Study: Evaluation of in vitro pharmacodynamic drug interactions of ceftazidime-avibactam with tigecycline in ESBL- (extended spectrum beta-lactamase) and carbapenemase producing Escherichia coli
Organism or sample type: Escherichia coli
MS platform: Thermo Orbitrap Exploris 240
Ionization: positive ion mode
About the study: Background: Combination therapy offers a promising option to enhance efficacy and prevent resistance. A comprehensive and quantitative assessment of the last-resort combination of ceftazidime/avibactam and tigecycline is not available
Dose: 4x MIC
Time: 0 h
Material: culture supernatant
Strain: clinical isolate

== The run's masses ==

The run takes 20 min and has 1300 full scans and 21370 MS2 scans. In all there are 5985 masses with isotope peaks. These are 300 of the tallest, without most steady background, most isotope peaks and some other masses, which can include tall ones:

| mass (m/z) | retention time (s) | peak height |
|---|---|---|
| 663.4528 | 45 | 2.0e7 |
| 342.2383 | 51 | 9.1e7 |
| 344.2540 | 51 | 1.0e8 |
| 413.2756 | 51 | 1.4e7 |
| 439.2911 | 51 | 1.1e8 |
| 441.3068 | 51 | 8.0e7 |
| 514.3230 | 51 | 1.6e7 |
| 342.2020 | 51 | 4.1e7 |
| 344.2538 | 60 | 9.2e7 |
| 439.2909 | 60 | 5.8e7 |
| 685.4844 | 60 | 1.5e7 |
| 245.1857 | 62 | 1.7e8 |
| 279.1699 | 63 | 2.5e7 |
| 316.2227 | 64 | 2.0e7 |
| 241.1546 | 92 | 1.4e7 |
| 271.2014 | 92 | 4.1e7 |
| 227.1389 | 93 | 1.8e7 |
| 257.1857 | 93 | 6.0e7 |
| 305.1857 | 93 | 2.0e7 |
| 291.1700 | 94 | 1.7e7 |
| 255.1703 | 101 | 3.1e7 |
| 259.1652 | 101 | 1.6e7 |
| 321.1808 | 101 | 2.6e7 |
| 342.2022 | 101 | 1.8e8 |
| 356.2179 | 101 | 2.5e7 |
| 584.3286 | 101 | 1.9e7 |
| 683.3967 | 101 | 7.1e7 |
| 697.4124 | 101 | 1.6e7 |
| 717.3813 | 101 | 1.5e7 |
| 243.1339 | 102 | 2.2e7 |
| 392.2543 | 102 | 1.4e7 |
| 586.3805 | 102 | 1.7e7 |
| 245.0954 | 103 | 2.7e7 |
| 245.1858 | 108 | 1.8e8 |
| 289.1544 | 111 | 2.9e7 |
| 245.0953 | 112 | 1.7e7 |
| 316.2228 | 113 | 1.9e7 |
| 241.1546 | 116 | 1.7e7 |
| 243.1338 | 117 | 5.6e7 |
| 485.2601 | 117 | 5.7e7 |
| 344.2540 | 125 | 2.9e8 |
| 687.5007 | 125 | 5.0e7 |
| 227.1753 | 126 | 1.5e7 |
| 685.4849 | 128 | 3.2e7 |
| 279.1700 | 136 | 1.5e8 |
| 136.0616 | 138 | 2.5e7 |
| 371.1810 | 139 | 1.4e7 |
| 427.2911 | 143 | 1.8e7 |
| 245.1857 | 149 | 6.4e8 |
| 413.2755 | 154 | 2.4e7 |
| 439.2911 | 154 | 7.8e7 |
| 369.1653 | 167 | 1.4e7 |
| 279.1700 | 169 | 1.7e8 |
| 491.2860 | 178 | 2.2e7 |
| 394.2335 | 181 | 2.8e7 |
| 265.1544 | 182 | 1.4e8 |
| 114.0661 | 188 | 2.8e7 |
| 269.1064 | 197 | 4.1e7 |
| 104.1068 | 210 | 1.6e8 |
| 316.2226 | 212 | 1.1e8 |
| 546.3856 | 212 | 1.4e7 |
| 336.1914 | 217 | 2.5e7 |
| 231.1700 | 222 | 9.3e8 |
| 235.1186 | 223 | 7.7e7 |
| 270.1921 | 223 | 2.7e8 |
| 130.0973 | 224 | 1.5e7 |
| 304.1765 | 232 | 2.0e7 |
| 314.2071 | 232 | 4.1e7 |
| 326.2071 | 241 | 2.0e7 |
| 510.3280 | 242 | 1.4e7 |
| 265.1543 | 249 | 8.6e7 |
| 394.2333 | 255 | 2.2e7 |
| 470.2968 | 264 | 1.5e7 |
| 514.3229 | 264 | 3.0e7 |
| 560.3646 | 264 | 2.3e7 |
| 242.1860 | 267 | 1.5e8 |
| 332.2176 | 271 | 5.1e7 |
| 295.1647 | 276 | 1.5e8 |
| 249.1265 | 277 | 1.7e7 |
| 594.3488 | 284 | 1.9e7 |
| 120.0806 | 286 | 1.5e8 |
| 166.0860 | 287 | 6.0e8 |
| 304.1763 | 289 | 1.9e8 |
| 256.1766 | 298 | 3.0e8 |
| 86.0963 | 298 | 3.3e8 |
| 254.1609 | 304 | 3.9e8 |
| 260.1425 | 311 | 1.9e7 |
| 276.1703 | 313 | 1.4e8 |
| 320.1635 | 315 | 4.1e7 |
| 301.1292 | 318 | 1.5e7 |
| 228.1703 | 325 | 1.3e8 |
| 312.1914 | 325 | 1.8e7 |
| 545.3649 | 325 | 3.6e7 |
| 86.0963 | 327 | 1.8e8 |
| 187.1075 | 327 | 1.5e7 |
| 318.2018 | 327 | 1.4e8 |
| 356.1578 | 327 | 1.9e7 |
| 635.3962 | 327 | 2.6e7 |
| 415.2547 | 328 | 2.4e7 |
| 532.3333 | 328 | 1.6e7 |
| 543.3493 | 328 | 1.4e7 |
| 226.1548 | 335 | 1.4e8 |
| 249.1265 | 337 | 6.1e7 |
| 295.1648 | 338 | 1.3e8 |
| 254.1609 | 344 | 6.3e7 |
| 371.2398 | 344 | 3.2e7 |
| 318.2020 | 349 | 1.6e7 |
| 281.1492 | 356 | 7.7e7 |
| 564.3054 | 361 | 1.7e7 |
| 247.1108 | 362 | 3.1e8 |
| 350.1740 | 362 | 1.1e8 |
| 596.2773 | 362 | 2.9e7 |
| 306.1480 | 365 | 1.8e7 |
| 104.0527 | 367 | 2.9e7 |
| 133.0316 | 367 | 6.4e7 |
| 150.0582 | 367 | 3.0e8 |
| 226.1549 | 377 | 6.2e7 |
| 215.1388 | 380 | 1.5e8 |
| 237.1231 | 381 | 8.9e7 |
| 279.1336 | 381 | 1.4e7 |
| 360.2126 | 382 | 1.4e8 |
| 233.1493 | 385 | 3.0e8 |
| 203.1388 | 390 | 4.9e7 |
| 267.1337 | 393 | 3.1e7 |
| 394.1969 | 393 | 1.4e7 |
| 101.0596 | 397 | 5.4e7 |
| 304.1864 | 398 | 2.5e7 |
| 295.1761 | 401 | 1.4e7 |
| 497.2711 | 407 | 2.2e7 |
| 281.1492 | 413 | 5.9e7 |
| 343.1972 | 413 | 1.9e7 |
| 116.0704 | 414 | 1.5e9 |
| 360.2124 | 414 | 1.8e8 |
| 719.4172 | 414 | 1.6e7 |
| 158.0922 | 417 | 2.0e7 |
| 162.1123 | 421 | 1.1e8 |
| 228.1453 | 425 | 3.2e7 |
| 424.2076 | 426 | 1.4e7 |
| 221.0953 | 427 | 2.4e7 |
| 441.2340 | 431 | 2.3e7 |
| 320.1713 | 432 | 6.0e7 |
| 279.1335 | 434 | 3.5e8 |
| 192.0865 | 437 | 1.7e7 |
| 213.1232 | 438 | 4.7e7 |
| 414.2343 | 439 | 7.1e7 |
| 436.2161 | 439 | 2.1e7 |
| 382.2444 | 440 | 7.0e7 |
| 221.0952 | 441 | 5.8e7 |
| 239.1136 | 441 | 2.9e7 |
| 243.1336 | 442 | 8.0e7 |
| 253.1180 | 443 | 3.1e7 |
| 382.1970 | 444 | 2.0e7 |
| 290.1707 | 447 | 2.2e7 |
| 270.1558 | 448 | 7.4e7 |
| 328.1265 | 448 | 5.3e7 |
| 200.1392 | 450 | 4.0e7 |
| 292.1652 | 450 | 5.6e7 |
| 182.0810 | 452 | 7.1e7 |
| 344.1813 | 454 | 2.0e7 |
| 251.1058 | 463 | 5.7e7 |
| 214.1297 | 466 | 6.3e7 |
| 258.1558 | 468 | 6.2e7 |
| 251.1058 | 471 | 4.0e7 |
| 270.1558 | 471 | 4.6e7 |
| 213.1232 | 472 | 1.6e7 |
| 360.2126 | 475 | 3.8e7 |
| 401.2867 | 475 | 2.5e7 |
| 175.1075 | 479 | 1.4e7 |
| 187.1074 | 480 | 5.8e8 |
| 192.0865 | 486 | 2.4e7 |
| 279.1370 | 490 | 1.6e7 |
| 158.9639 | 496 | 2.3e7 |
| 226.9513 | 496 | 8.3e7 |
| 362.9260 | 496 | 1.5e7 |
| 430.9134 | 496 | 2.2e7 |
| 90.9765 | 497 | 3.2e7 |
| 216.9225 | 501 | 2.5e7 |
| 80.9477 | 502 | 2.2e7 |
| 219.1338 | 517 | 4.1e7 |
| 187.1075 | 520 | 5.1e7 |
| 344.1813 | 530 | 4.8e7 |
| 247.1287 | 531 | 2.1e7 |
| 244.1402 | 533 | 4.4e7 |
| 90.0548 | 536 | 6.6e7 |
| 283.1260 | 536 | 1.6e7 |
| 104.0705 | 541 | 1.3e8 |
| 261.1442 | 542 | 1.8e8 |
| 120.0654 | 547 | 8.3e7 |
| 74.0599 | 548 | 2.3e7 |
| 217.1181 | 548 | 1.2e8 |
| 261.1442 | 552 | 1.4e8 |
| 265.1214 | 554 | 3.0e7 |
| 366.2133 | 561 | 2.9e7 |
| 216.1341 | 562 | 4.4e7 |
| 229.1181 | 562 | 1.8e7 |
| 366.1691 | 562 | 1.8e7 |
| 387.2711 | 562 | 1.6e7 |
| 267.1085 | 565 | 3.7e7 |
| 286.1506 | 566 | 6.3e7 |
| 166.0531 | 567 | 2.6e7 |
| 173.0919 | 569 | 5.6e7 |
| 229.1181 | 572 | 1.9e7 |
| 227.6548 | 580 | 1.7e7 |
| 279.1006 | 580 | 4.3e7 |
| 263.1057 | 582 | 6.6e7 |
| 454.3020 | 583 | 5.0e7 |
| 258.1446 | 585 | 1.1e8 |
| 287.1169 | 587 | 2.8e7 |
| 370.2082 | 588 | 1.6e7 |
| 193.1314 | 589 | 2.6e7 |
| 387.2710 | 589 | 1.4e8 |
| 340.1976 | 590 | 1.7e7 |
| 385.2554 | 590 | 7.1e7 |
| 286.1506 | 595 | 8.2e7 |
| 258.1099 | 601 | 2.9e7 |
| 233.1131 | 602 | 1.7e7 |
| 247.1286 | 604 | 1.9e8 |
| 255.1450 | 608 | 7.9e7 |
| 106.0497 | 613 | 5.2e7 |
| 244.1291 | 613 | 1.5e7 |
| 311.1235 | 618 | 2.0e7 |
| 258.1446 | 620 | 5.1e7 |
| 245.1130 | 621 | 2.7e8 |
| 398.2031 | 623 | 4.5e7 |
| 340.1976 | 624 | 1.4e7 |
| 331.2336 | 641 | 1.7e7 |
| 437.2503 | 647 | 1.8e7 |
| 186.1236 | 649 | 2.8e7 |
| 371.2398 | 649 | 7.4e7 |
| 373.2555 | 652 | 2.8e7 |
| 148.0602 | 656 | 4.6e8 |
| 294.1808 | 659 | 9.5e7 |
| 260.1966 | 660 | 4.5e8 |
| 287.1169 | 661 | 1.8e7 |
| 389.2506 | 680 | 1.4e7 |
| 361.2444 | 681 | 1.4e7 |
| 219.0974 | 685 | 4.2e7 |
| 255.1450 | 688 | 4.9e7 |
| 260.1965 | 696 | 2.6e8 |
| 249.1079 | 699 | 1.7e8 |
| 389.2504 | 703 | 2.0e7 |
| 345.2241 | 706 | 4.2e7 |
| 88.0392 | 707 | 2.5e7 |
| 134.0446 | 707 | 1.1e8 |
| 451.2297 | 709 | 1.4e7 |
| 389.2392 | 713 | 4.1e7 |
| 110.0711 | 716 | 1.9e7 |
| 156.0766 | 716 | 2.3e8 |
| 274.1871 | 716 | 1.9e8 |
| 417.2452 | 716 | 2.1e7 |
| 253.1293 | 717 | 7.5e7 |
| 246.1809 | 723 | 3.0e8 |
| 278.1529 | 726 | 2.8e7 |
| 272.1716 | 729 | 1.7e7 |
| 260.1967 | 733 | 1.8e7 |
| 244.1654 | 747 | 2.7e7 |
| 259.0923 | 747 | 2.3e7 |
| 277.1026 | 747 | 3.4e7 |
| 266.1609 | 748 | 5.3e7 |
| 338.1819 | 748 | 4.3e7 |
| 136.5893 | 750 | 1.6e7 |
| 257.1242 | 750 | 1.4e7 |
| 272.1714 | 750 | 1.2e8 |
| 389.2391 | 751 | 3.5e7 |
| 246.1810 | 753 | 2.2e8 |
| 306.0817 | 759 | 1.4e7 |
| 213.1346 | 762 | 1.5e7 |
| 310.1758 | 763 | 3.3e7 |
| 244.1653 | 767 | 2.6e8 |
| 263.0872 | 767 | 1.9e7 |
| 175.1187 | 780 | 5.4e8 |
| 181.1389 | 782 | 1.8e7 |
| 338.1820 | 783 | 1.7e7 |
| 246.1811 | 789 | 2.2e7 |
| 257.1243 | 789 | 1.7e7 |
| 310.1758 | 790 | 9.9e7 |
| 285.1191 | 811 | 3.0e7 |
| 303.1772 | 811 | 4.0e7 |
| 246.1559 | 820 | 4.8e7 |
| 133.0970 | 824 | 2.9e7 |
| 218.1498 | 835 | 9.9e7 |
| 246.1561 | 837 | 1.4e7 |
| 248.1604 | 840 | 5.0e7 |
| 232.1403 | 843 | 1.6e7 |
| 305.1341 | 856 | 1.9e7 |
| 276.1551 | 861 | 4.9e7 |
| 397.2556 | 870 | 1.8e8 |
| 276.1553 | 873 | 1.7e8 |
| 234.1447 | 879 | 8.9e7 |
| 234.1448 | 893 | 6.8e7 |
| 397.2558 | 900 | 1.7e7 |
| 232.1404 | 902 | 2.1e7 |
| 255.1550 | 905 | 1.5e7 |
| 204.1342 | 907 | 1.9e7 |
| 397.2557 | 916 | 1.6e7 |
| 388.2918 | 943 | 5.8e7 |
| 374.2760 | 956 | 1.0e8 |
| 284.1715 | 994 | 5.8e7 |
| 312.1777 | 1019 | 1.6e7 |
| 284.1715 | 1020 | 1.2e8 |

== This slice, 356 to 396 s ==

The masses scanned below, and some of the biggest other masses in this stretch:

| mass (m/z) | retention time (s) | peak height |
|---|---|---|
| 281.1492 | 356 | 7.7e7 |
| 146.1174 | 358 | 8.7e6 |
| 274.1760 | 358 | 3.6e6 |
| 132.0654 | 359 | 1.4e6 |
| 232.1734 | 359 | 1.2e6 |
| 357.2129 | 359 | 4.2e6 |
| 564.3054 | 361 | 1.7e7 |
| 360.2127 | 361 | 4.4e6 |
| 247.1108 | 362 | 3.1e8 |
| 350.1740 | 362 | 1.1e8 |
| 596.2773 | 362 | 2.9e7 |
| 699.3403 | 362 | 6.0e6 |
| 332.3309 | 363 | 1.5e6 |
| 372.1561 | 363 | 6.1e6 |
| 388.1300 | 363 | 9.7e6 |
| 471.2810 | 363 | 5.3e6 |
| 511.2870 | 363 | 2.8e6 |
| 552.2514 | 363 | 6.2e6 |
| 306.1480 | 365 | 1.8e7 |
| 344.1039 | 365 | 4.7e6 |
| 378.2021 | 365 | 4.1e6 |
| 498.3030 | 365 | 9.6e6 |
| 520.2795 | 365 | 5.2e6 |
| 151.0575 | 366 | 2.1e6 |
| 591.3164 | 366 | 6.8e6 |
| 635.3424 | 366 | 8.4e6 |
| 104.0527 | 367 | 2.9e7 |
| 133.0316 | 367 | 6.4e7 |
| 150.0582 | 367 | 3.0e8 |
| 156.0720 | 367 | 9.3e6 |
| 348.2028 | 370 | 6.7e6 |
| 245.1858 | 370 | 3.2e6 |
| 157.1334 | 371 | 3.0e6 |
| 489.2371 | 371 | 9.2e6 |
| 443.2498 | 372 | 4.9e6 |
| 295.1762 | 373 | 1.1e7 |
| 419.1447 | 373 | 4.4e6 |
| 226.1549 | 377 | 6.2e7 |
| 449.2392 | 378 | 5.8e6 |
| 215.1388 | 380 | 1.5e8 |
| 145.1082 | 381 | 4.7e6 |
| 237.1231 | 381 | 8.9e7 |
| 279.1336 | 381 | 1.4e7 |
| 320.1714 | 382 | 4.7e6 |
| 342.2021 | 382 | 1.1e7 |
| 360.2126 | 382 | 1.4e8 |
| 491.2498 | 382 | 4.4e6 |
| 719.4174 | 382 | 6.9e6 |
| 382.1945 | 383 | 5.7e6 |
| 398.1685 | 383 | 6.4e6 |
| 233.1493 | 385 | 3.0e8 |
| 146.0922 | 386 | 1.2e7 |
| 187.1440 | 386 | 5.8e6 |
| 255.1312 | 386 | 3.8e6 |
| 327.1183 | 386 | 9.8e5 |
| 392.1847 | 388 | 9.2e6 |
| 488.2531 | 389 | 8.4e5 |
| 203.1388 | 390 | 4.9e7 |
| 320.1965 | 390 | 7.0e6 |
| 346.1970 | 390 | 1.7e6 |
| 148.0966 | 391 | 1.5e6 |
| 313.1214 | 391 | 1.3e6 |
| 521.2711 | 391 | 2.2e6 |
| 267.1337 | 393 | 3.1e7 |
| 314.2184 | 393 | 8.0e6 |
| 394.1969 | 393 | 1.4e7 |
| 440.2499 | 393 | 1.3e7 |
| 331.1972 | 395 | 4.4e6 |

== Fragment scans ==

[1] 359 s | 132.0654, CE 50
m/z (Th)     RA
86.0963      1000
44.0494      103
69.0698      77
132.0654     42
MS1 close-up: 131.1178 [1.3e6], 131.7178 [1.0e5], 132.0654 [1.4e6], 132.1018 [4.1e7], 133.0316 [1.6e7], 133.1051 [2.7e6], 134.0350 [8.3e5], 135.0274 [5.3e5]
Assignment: Composition C5H10NO3+; not identified further. Much of the strong signal is not assigned to this ion. The spectrum may be mixed.

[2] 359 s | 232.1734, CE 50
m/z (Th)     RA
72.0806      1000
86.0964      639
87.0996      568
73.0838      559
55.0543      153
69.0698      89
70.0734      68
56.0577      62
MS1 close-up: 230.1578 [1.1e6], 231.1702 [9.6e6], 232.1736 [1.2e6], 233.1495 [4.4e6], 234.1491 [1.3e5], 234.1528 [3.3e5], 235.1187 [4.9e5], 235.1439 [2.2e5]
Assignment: [M+H]+ of C11H22N2O3; a weak lead is ValylIsoleucine, CCC(C)C(NC(=O)C(N)C(C)C)C(=O)O or something close to it. Class: Carboxylic acids and derivatives. What was isolated is the M+1 isotope of that ion.

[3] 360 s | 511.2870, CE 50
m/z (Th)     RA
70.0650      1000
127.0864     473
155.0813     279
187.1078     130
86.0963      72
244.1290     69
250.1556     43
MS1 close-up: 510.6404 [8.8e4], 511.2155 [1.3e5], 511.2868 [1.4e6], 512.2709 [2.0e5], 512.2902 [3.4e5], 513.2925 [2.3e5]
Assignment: Ion formula probably C23H39N6O7+.
Structure candidates for C23H38N6O7 [M+H]+, most likely first: CC(C)CC(NC(=O)C1CCCN1C(=O)CN)C(=O)NCC(=O)N1CCCC1C(=O)NC(C)C(=O)O (in silico) 0.10; not listed 0.90
Assigned peaks: 70.0650 C4H8N+; 86.0963 C5H12N+; 127.0864 C6H11N2O+; 155.0813 C7H11N2O2+; 187.1078 C8H15N2O3+; 244.1290 C10H18N3O4+; 250.1556 C13H20N3O2+

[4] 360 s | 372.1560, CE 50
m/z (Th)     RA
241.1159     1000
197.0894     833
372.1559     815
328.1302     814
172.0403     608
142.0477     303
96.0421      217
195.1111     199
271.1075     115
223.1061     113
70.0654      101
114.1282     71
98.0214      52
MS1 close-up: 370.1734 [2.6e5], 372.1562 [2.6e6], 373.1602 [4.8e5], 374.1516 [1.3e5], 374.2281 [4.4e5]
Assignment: [M+Na]+ of C14H27N3O5S; a weak lead is Thr-Val-Met, CSCCC(NC(=O)C(NC(=O)C(N)C(C)O)C(C)C)C(=O)O or something close to it.
Assigned peaks: 70.0654 C4H8N+; 96.0421 C3H7NNaO+; 98.0214 C2H5NNaO2+; 114.1282 C7H16N+; 142.0477 C4H9NNaO3+; 172.0403 C5H11NNaO2S+; 195.1111 C8H16N2NaO2+; 197.0894 C7H14N2NaO3+; 223.1061 C9H16N2NaO3+; 241.1159 C9H18N2NaO4+; 271.1075 C10H20N2NaO3S+; 328.1302 C12H23N3NaO4S+; 372.1559 precursor

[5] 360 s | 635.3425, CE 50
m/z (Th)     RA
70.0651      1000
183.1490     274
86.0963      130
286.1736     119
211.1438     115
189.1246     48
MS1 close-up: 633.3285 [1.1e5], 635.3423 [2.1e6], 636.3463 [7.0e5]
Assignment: Low-mass fragments fit 86.0963 C5H12N+, 70.0651 C4H8N+. Possible markers: 70.0651 (proline immonium).

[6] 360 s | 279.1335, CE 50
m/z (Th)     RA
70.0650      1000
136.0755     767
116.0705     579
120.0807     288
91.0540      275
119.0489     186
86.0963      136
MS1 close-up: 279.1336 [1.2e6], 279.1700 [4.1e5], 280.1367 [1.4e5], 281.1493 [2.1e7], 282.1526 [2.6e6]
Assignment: [M+H]+ of C14H18N2O4; probably tyrosyl-proline, NC(Cc1ccc(O)cc1)C(=O)N1CCCC1C(=O)O or a near isomer. Class: Carboxylic acids and derivatives.
Assigned peaks: 70.0650 C4H8N+; 86.0963 C5H12N+; 91.0540 C7H7+; 116.0705 C5H10NO2+; 119.0489 C8H7O+; 120.0807 C8H10N+; 136.0755 C8H10NO+

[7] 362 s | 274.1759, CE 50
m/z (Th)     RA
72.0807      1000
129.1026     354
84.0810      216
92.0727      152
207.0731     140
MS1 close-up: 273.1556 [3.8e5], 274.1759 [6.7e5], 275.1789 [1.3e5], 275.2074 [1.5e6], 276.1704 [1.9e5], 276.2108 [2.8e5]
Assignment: Ion C12H24N3O4+, likely [M+H]+ of C12H23N3O4; structure open. Class: Carboxylic acids and derivatives.
Structure candidates for C12H23N3O4 [M+H]+, most likely first: Gly-Val-Val, CC(C)C(NC(=O)C(NC(=O)CN)C(C)C)C(=O)O 0.37; CC(NC(=O)C(N)C(C)C)C(=O)NC(C)(C)C(=O)O (in silico) 0.03; Val-Gly-Val, CC(C)C(N)C(=O)NCC(=O)NC(C(=O)O)C(C)C 0.03; not listed 0.57
Assigned peaks: 72.0807 C4H10N+; 84.0810 C5H10N+; 129.1026 C6H13N2O+

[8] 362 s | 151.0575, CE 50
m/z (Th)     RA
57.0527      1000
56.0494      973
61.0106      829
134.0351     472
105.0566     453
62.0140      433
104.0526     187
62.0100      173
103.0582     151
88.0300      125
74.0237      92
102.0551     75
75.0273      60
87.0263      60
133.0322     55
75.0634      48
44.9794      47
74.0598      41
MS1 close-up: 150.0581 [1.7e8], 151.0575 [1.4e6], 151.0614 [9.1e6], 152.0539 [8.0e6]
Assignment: Low-mass fragments fit 74.0237 C2H4NO2+, 56.0494 C3H6N+. The spectrum may be mixed.

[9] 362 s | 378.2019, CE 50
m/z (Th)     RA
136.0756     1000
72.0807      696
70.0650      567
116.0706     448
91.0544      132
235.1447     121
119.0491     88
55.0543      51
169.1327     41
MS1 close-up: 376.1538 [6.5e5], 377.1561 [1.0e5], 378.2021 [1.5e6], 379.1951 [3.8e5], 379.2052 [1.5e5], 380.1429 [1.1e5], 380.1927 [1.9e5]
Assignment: Ion C19H28N3O5+, likely [M+H]+ of C19H27N3O5; structure open. Class: Carboxylic acids and derivatives.
Structure candidates for C19H27N3O5 [M+H]+, most likely first: Val-Tyr-Pro, CC(C)C(N)C(=O)NC(Cc1ccc(O)cc1)C(=O)N1CCCC1C(=O)O 0.27; Tyr-Val-Pro, CC(C)C(NC(=O)C(N)Cc1ccc(O)cc1)C(=O)N1CCCC1C(=O)O 0.20; not listed 0.53
Assigned peaks: 55.0543 C4H7+; 70.0650 C4H8N+; 72.0807 C4H10N+; 91.0544 C7H7+; 116.0706 C5H10NO2+; 119.0491 C8H7O+; 136.0756 C8H10NO+; 169.1327 C9H17N2O+; 235.1447 C13H19N2O2+

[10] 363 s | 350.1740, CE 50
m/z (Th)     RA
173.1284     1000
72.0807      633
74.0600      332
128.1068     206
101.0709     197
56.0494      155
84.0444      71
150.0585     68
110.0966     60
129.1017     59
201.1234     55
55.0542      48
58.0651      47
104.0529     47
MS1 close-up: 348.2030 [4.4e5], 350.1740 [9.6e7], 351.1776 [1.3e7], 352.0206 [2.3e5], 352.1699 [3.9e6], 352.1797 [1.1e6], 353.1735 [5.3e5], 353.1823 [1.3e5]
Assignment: Comes out with scan 4, and the two masses fit one molecule, C14H27N3O5S, as [M+Na]+ there and [M+H]+ here. [M+H]+ of C14H27N3O5S; a weak lead is Thr-Val-Met, CSCCC(NC(=O)C(NC(=O)C(N)C(C)O)C(C)C)C(=O)O or something close to it. Class: Carboxylic acids and derivatives.
Assigned peaks: 55.0542 C4H7+; 56.0494 C3H6N+; 58.0651 C3H8N+; 72.0807 C4H10N+; 74.0600 C3H8NO+; 84.0444 C4H6NO+; 101.0709 C4H9N2O+; 104.0529 C4H10NS+; 110.0966 C7H12N+; 128.1068 C7H14NO+; 129.1017 C6H13N2O+; 150.0585 C5H12NO2S+; 173.1284 C8H17N2O2+; 201.1234 C9H17N2O3+

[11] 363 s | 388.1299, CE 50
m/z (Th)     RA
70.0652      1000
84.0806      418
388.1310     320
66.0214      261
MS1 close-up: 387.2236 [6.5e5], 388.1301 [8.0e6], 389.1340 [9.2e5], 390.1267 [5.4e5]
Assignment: Comes out with scan 4, and the two masses fit one molecule, C14H27N3O5S, as [M+Na]+ there and [M+K]+ here. [M+K]+ of C14H27N3O5S; a weak lead is Thr-Val-Met, CSCCC(NC(=O)C(NC(=O)C(N)C(C)O)C(C)C)C(=O)O or something close to it. Class: Carboxylic acids and derivatives. Another ion of the same compound would help confirm this.
Assigned peaks: 66.0214 C3H2N2+•; 70.0652 C4H8N+; 84.0806 C5H10N+; 388.1310 precursor

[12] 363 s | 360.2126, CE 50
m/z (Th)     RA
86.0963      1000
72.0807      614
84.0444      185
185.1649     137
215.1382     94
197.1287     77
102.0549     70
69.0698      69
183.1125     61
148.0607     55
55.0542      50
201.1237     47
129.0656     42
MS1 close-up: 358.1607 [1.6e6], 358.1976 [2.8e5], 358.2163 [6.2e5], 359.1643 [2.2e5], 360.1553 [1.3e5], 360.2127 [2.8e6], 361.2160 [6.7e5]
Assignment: [M+H]+ of C16H29N3O6; a weak lead is Glu-Val-Leu, CC(C)CC(NC(=O)C(NC(=O)C(N)CCC(=O)O)C(C)C)C(=O)O or something close to it. Class: Polypeptides.
Assigned peaks: 55.0542 C4H7+; 69.0698 C5H9+; 72.0807 C4H10N+; 84.0444 C4H6NO+; 86.0963 C5H12N+; 102.0549 C4H8NO2+; 129.0656 C5H9N2O2+; 148.0607 C5H10NO4+; 183.1125 C9H15N2O2+; 185.1649 C10H21N2O+; 197.1287 C10H17N2O2+; 201.1237 C9H17N2O3+; 215.1382 C10H19N2O3+

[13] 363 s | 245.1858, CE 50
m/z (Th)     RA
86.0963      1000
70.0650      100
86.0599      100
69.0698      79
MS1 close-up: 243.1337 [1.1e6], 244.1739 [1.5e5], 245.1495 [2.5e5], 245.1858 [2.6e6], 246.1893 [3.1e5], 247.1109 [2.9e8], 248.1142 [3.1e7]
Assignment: [M+H]+ of C12H24N2O3; a weak lead is H-Leu-Ile-OH, CCC(C)C(NC(=O)C(N)CC(C)C)C(=O)O or something close to it. Class: Carboxylic acids and derivatives.
Assigned peaks: 69.0698 C5H9+; 70.0650 C4H8N+; 86.0599 C4H8NO+; 86.0963 C5H12N+

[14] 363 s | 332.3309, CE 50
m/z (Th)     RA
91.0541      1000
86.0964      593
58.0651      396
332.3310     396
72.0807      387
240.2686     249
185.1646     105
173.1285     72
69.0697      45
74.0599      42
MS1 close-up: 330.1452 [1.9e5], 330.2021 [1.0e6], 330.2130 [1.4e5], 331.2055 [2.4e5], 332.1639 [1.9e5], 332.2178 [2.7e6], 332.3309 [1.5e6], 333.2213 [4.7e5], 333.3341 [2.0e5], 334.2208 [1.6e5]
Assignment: [M]+ of C23H42N; probably Benzyl-dimethyl-tetradecylammonium, CCCCCCCCCCCCCC[N+](C)(C)Cc1ccccc1 or a near isomer. Class: Benzene and substituted derivatives. A better scan would help confirm this. The spectrum may be mixed.
Assigned peaks: 58.0651 C3H8N+; 69.0697 C5H9+; 72.0807 C4H10N+; 86.0964 C5H12N+; 91.0541 C7H7+; 240.2686 C16H34N+; 332.3310 precursor

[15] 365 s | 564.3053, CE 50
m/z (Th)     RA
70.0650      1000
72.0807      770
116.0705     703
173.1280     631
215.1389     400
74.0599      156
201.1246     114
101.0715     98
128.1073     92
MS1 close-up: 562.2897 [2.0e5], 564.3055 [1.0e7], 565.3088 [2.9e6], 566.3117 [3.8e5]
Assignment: Low-mass fragments fit 173.1280 C8H17N2O2+, 128.1073 C7H14NO+, 116.0705 C5H10NO2+, 74.0599 C3H8NO+, 72.0807 C4H10N+, 70.0650 C4H8N+. Possible markers: 70.0650 (proline immonium).

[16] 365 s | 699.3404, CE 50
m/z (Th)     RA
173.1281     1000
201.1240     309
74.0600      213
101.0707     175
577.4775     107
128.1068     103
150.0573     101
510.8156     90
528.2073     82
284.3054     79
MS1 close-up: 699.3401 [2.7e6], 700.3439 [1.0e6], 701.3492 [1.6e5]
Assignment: Ion formula probably C28H55N6O10S2+.
Assigned peaks: 74.0600 C3H8NO+; 101.0707 C4H9N2O+; 128.1068 C7H14NO+; 173.1281 C8H17N2O2+; 201.1240 C9H17N2O3+; 284.3054 C17H38N3+; 528.2073 C25H38NO7S2+

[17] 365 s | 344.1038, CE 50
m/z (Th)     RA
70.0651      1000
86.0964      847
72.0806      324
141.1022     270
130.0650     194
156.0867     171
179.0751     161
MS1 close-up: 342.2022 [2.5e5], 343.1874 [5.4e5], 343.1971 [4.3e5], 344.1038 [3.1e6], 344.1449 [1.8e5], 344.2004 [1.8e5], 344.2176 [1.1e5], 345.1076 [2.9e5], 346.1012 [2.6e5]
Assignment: Ion C12H23KN3O4S+, likely [M+K]+ of C12H23N3O4S; structure open. Class: Carboxylic acids and derivatives. Another ion of the same compound would help confirm this.
Assigned peaks: 70.0651 C4H8N+; 72.0806 C4H10N+; 86.0964 C5H12N+; 130.0650 C9H8N+; 141.1022 C7H13N2O+

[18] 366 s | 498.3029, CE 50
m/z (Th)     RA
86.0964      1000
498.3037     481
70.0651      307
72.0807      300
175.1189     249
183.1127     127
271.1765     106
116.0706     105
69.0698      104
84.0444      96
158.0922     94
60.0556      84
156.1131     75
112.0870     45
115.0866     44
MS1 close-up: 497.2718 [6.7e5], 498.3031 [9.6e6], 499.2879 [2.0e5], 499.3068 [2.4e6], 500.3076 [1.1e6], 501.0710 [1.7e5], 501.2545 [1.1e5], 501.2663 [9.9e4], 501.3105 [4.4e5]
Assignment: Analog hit: Pyroglutamylisoleucylarginine | CCC(C)C(NC(=O)C1CCC(=O)N1)C(=O)NC(CCCN=C(N)N)C(=O)O | [M+H]+ | delta +99.0684 | +C5H9NO. Likely C22H39N7O6, observed as [M+H]+. The scaffold is a hypothesis.
Assigned peaks: 69.0698 C5H9+; 70.0651 C4H8N+; 72.0807 C4H10N+; 84.0444 C4H6NO+; 86.0964 C5H12N+; 112.0870 C5H10N3+; 115.0866 C5H11N2O+; 116.0706 C5H10NO2+; 156.1131 C7H14N3O+; 158.0922 C6H12N3O2+; 175.1189 C6H15N4O2+; 183.1127 C9H15N2O2+; 271.1765 C12H23N4O3+; 498.3037 precursor

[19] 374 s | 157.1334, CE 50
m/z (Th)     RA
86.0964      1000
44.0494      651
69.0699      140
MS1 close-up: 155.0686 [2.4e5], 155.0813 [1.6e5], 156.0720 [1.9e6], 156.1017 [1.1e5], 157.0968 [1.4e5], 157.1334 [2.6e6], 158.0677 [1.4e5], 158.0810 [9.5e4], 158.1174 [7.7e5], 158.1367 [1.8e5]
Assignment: Ion C8H17N2O+, likely [M+H]+ of C8H16N2O; structure open.
Structure candidates for C8H16N2O [M+H]+, most likely first: 2-amino-N-cyclopentylpropanamide, CC(N)C(=O)NC1CCCC1 0.06; 2-amino-1-piperidin-1-ylpropan-1-one, CC(N)C(=O)N1CCCCC1 0.04; not listed 0.90
Assigned peaks: 44.0494 C2H6N+; 69.0699 C5H9+; 86.0964 C5H12N+

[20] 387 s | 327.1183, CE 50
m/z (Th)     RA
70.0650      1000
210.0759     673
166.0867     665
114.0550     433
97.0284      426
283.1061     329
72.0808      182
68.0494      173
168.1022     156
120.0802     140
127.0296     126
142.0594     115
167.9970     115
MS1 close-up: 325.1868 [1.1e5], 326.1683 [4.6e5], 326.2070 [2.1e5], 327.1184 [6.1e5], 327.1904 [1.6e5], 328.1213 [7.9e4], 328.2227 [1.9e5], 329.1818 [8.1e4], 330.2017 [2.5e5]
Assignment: Ion formula probably C14H19N2O7+.
Assigned peaks: 68.0494 C4H6N+; 70.0650 C4H8N+; 72.0808 C4H10N+; 97.0284 C5H5O2+; 114.0550 C5H8NO2+; 120.0802 C8H10N+; 166.0867 C9H12NO2+; 168.1022 C9H14NO2+; 210.0759 C10H12NO4+

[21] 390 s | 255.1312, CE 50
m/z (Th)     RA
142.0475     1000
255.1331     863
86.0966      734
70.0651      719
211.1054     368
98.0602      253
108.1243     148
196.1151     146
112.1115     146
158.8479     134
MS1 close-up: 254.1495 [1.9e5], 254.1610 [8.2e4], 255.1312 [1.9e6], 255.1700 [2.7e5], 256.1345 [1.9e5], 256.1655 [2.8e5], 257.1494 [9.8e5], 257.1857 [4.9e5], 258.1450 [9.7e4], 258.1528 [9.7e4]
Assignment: Low-mass fragments fit 98.0602 C5H8NO+, 86.0966 C5H12N+, 70.0651 C4H8N+. Possible markers: 86.0966 (leucine or isoleucine immonium), 70.0651 (proline immonium). Ranked ion formulas (unconfirmed): C10H20N2NaO4+ 0.48.

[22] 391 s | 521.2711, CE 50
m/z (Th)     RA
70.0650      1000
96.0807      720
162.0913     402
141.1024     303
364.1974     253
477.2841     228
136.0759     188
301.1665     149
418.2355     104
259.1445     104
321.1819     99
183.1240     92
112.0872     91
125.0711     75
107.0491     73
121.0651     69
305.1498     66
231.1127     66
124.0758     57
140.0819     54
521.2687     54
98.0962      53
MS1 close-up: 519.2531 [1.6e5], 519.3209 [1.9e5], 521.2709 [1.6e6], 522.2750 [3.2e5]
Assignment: Low-mass fragments fit 141.1024 C7H13N2O+, 140.0819 C6H10N3O+, 136.0759 C8H10NO+, 125.0711 C6H9N2O+, 124.0758 C7H10NO+, 121.0651 C8H9O+, 112.0872 C5H10N3+, 107.0491 C7H7O+, 98.0962 C6H12N+, 96.0807 C6H10N+, 70.0650 C4H8N+. Possible markers: 136.0759 (tyrosine immonium), 70.0650 (proline immonium). Ranked ion formulas (unconfirmed): C24H37N6O7+ 0.29.

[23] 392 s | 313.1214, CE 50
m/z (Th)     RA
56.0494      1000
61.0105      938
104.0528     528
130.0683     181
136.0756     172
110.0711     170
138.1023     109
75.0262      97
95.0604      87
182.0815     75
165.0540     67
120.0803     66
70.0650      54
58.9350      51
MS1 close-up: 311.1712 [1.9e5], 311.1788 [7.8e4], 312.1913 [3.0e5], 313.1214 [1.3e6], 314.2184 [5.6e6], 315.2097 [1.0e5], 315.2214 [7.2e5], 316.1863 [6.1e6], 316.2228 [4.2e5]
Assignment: [M+H]+ of C14H20N2O4S; probably Methionyl-tyrosine, CSCCC(N)C(=O)NC(Cc1ccc(O)cc1)C(=O)O or a near isomer. Class: Carboxylic acids and derivatives.
Assigned peaks: 56.0494 C3H6N+; 61.0105 C2H5S+; 70.0650 C4H8N+; 75.0262 C3H7S+; 95.0604 C5H7N2+; 104.0528 C4H10NS+; 120.0803 C8H10N+; 130.0683 C6H12NS+; 136.0756 C8H10NO+; 165.0540 C9H9O3+; 182.0815 C9H12NO3+

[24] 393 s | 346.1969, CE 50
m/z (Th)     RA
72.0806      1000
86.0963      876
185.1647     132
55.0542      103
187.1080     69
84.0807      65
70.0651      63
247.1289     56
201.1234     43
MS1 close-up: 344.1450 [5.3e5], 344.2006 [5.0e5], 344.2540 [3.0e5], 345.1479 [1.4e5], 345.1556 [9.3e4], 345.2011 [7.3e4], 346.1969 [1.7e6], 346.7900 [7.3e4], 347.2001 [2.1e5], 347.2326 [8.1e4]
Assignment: Ion C15H28N3O6+, likely [M+H]+ of C15H27N3O6; structure open. Class: Polypeptides.
Assigned peaks: 55.0542 C4H7+; 70.0651 C4H8N+; 72.0806 C4H10N+; 84.0807 C5H10N+; 86.0963 C5H12N+; 185.1647 C10H21N2O+; 187.1080 C8H15N2O3+; 201.1234 C9H17N2O3+; 247.1289 C10H19N2O5+

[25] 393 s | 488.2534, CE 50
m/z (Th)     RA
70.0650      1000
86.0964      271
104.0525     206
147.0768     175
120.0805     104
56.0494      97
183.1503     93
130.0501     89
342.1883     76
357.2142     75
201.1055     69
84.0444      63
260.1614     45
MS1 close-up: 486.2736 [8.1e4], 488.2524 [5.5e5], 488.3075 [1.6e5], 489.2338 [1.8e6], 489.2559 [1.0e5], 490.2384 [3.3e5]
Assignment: Ion C21H38N5O6S+, likely [M+H]+ of C21H37N5O6S; structure open. Class: Polypeptides.
Structure candidates for C21H37N5O6S [M+H]+, most likely first: CCC(C)C(NC(=O)C1CCCN1C(=O)C(N)CCSC)C(=O)NC(CCC(N)=O)C(=O)O (in silico) 0.06; CSCCC(N)C(=O)N1CCCC1C(=O)NC(CC(C)C)C(=O)NC(CCC(N)=O)C(=O)O (in silico) 0.04; not listed 0.90
Assigned peaks: 56.0494 C3H6N+; 70.0650 C4H8N+; 84.0444 C4H6NO+; 86.0964 C5H12N+; 104.0525 C4H10NS+; 120.0805 C8H10N+; 130.0501 C5H8NO3+; 147.0768 C5H11N2O3+; 201.1055 C9H17N2OS+

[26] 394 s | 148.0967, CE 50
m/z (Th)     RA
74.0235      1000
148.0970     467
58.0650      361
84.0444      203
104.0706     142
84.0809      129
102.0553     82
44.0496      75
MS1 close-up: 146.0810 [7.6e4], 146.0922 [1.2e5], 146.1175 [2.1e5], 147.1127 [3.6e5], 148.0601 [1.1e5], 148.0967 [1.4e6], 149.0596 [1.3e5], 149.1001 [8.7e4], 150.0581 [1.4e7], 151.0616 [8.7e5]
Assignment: Composition C6H14NO3+; not identified further.
Assigned peaks: 44.0496 C2H6N+; 58.0650 C3H8N+; 74.0235 C2H4NO2+; 84.0444 C4H6NO+; 84.0809 C5H10N+; 102.0553 C4H8NO2+; 104.0706 C4H10NO2+; 148.0970 precursor

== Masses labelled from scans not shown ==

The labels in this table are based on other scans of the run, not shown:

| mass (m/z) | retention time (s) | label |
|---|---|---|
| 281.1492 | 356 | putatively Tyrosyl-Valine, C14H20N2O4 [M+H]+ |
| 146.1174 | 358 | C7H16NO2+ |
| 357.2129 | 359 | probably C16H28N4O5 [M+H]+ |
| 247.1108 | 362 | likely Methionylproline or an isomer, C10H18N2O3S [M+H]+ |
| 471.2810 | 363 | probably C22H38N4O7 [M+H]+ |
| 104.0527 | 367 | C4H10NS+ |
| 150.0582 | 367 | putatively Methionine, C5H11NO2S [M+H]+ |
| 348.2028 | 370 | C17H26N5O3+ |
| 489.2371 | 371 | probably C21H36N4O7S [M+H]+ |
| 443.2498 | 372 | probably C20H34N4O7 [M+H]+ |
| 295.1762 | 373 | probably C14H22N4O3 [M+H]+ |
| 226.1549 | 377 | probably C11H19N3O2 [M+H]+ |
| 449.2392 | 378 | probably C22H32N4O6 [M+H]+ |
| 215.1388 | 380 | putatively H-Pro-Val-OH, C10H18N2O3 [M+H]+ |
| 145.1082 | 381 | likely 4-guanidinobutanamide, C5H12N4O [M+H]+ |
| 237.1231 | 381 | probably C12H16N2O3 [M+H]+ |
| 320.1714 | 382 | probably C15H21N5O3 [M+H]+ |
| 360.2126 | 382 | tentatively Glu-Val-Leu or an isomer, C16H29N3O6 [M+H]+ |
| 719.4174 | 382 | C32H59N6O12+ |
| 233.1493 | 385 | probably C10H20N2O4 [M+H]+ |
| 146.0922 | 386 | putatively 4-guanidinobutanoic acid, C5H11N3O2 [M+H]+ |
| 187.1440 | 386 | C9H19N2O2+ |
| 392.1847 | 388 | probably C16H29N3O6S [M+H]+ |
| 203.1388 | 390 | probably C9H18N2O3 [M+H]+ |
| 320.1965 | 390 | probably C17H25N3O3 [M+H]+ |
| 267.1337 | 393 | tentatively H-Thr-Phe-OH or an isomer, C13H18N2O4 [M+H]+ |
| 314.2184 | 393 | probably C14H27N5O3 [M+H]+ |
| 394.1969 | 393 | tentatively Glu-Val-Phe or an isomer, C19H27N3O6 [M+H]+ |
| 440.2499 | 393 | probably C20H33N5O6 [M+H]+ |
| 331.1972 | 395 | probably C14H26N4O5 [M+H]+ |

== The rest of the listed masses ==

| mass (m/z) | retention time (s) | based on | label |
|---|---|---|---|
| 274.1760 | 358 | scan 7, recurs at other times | probably C12H23N3O4 [M+H]+ (perhaps background, or a peak's tail) |
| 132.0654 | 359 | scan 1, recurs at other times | probably C5H10NO3+ (the spectrum may be mixed) (perhaps background, or a peak's tail) |
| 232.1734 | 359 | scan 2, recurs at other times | perhaps an isotope peak of C11H23N2O3+ (perhaps background, or a peak's tail) |
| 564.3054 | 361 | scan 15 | no label |
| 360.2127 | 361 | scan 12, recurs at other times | tentatively Glu-Val-Leu or an isomer, C16H29N3O6 [M+H]+ (perhaps background, or a peak's tail) |
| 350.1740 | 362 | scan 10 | tentatively Thr-Val-Met or an isomer, C14H27N3O5S [M+H]+ |
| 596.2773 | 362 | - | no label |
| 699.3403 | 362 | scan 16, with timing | probably [2M+H]+ of the molecule that gives 350.1740 (tentatively Thr-Val-Met or an isomer) |
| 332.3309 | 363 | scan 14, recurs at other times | likely Benzyl-dimethyl-tetradecylammonium or an isomer, C23H42N [M]+ (the spectrum may be mixed), usually a lab contaminant (perhaps background, or a peak's tail) |
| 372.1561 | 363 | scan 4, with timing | probably [M+Na]+ of the molecule that gives 350.1740 (tentatively Thr-Val-Met or an isomer) |
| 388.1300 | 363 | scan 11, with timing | probably [M+K]+ of the molecule that gives 350.1740 (tentatively Thr-Val-Met or an isomer) |
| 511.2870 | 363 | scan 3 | tentatively C23H39N6O7+ |
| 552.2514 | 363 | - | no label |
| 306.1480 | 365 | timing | probably [M+H]+ of the molecule that gives 344.1039 (C12H23N3O4S) |
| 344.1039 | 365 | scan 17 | probably C12H23N3O4S [M+K]+ |
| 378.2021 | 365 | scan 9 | probably C19H27N3O5 [M+H]+ |
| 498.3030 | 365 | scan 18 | probably C22H39N7O6 [M+H]+ |
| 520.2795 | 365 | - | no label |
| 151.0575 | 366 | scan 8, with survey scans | probably an isotope peak of 150.0582 |
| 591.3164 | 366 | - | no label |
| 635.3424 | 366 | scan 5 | no label |
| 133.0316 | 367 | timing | probably [M+H-NH3]+ of the molecule that gives 150.0582 (putatively Methionine) |
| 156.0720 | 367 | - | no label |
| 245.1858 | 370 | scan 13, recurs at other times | tentatively H-Leu-Ile-OH or an isomer, C12H24N2O3 [M+H]+ (perhaps background, or a peak's tail) |
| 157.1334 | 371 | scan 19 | probably C8H16N2O [M+H]+ |
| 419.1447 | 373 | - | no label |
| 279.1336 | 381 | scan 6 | likely tyrosyl-proline or an isomer, C14H18N2O4 [M+H]+ |
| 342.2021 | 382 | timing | probably [M+H-H2O]+ of the molecule that gives 360.2126 (tentatively Glu-Val-Leu or an isomer) |
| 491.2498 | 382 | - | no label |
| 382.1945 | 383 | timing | probably [M+Na]+ of the molecule that gives 360.2126 (tentatively Glu-Val-Leu or an isomer) |
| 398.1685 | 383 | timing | probably [M+K]+ of the molecule that gives 360.2126 (tentatively Glu-Val-Leu or an isomer) |
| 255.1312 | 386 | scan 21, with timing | probably [M+Na]+ of the molecule that gives 233.1493 (C10H20N2O4) |
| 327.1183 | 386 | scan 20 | tentatively C14H19N2O7+ |
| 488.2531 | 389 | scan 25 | probably C21H37N5O6S [M+H]+ |
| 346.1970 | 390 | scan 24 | probably C15H27N3O6 [M+H]+ |
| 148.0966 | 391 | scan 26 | C6H14NO3+ |
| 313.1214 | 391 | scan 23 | likely Methionyl-tyrosine or an isomer, C14H20N2O4S [M+H]+ |
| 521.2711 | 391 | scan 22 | no label |

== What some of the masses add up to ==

- At 362 s, 4 masses probably come from one molecule, tentatively Thr-Val-Met or an isomer (C14H27N3O5S): 350.1740 [M+H]+, 372.1561 [M+Na]+, 388.1300 [M+K]+ and 699.3403 [2M+H]+.
- At 365 s, 2 masses probably come from one molecule, C12H23N3O4S: 344.1039 [M+K]+ and 306.1480 [M+H]+.
- At 367 s, 2 masses probably come from one molecule, putatively Methionine (C5H11NO2S): 150.0582 [M+H]+ and 133.0316 [M+H-NH3]+.
- At 382 s, 4 masses probably come from one molecule, tentatively Glu-Val-Leu or an isomer (C16H29N3O6): 360.2126 [M+H]+, 382.1945 [M+Na]+, 398.1685 [M+K]+ and 342.2021 [M+H-H2O]+.
- At 385 s, 2 masses probably come from one molecule, C10H20N2O4: 233.1493 [M+H]+ and 255.1312 [M+Na]+.